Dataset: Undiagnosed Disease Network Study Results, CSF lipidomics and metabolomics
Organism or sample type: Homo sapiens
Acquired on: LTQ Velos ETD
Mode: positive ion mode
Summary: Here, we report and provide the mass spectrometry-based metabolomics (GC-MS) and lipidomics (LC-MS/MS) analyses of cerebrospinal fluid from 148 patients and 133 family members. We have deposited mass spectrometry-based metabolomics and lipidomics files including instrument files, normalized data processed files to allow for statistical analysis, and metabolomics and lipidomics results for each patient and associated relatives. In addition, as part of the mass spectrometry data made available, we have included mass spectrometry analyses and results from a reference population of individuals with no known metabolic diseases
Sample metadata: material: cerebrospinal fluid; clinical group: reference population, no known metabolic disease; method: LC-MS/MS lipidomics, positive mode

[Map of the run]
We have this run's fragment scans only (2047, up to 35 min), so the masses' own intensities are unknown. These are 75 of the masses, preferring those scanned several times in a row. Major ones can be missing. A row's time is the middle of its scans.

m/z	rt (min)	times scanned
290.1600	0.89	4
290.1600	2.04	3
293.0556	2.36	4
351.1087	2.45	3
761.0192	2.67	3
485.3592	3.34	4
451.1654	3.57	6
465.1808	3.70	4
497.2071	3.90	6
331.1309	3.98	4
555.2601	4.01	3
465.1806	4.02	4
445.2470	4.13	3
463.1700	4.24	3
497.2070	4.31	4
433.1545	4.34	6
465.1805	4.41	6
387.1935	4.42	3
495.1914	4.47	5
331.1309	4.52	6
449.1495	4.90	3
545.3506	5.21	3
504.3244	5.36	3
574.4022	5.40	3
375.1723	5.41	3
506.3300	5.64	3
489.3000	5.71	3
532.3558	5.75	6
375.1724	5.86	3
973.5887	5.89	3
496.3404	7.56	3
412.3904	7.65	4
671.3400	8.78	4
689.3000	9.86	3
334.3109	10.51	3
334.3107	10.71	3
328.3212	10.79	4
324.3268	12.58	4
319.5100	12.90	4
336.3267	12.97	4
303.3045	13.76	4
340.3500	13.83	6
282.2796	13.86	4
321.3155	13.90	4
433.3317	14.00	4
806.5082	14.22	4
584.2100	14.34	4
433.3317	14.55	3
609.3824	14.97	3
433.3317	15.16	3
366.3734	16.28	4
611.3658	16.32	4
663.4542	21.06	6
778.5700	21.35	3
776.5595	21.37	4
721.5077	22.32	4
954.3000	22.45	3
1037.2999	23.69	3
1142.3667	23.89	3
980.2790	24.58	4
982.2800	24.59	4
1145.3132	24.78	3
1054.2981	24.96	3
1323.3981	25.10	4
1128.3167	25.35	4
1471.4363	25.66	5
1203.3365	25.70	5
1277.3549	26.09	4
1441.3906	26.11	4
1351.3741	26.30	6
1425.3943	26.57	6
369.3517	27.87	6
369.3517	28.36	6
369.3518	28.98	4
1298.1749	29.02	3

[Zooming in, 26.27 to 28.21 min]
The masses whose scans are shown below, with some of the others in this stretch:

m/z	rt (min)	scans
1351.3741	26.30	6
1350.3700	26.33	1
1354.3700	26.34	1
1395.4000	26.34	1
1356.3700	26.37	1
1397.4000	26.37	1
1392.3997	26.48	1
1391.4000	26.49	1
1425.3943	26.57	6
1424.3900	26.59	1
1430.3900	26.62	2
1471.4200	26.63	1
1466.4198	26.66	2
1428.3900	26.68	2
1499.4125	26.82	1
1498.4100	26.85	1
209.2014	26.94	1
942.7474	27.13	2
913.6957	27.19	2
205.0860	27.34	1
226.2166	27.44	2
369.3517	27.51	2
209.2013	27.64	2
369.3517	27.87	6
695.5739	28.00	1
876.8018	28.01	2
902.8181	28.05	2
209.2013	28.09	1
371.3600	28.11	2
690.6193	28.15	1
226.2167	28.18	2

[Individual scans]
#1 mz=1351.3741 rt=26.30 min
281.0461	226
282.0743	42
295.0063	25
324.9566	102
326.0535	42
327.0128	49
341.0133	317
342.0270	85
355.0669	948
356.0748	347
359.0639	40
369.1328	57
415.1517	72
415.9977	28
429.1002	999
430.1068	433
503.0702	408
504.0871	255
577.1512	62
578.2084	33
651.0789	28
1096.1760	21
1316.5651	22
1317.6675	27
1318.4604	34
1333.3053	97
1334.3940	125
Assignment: Likely siloxane background ion. This scan alone may not settle the call. (p = 0.93)

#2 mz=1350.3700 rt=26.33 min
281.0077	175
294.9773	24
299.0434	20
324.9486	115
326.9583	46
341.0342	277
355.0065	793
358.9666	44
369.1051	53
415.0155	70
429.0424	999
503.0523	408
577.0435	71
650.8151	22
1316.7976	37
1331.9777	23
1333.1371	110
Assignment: Likely siloxane background ion. This scan alone may not settle the call. (p = 0.93)

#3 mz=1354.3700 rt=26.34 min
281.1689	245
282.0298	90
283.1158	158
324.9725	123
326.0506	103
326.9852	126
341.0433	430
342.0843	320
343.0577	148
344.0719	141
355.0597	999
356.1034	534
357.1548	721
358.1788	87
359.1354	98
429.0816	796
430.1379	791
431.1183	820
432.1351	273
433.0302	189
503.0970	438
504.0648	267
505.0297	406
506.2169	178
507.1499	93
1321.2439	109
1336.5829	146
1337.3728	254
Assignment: Likely siloxane background ion. This scan alone may not settle the call. (p = 0.93)

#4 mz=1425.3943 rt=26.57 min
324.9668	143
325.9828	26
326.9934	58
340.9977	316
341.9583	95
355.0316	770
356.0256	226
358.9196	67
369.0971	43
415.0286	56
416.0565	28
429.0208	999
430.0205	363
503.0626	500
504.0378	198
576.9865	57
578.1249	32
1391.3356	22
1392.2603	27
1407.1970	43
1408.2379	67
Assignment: Likely siloxane background ion. This scan alone may not settle the call. (p = 0.93)

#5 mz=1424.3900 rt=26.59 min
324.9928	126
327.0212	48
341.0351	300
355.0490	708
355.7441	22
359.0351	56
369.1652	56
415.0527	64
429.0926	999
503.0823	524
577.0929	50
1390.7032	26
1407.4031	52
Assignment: Likely siloxane background ion. This scan alone may not settle the call. (p = 0.93)

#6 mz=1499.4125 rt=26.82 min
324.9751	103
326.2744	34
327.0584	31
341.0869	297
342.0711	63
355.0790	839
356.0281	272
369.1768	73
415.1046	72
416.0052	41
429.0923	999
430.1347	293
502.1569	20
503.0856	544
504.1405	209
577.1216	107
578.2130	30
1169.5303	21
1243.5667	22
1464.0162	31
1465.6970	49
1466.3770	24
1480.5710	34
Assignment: Likely siloxane background ion. This scan alone may not settle the call. (p = 0.93)

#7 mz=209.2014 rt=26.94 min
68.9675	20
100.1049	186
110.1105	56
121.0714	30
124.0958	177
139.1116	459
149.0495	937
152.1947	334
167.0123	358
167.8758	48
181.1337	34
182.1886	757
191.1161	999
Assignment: The ion is C13H25N2+. This scan alone may not settle the call.

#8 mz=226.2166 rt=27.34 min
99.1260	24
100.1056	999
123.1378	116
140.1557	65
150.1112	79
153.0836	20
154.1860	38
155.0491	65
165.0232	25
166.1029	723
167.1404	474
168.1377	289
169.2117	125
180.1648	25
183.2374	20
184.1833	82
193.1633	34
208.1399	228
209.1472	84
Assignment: Ion formula probably C14H28NO+. This scan alone may not settle the call.

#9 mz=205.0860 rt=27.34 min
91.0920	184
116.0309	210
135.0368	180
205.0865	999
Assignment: Ion formula probably C12H13O3+.

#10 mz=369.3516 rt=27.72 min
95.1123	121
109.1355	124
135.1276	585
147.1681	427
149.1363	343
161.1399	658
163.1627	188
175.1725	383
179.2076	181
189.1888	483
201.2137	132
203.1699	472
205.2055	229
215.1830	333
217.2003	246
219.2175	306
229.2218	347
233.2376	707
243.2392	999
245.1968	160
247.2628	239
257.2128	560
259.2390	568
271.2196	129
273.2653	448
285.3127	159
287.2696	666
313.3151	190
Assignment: Ion formula probably C27H45+. This scan alone may not settle the call. Some main peaks are unassigned, so the spectrum may be mixed.

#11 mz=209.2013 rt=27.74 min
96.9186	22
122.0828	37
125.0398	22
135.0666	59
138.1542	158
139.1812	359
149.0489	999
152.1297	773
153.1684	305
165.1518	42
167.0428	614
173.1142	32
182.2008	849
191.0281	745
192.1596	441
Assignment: Ion formula probably C13H25N2+. This scan alone may not settle the call.

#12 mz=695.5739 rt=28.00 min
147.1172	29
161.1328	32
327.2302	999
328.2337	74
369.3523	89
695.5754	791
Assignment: Likely the lipid CE 20:4 (C47H76O2, [M+Na]+). (p = 0.80).
Peaks: 695.5754 C47H76NaO2+ precursor; 369.3523 C27H45+; 327.2302 C20H32NaO2+

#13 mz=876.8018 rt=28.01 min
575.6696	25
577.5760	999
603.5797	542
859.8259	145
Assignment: The ion is C55H106NO6+. This scan alone may not settle the call.

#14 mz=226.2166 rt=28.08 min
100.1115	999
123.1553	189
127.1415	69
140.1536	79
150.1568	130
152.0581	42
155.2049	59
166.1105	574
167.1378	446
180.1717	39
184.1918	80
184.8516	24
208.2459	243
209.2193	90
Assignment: Ion formula probably C14H28NO+.

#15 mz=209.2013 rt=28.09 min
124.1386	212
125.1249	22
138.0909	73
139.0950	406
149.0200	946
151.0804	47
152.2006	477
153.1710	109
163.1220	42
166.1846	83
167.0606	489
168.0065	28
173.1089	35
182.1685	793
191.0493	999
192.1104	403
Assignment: The ion is C13H25N2+. This scan alone may not settle the call.

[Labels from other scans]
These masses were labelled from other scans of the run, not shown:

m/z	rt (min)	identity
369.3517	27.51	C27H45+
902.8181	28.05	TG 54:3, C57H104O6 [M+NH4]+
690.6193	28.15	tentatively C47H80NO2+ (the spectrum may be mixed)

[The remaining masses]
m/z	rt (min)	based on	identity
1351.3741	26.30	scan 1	probably a siloxane background ion
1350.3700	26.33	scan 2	probably a siloxane background ion
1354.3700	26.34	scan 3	probably a siloxane background ion
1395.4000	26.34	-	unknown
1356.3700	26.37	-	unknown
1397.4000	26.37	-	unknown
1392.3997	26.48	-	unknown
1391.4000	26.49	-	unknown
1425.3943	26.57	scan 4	probably a siloxane background ion
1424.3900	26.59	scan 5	probably a siloxane background ion
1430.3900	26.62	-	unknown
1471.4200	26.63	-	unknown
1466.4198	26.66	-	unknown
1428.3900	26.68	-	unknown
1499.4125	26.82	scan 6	probably a siloxane background ion
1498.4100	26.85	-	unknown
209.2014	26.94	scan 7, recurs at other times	probably C13H25N2+ (perhaps background, or a peak's tail)
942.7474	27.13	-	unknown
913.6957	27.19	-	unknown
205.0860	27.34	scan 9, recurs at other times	tentatively C12H13O3+ (perhaps background, or a peak's tail)
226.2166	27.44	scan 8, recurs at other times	tentatively C14H28NO+ (perhaps background, or a peak's tail)
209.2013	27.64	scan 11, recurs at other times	tentatively C13H25N2+ (perhaps background, or a peak's tail)
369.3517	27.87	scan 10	tentatively C27H45+ (the spectrum may be mixed)
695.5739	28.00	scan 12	likely CE 20:4, C47H76O2 [M+Na]+
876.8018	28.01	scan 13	probably C55H106NO6+
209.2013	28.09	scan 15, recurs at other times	probably C13H25N2+ (perhaps background, or a peak's tail)
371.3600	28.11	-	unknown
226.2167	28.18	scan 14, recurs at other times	tentatively C14H28NO+ (perhaps background, or a peak's tail)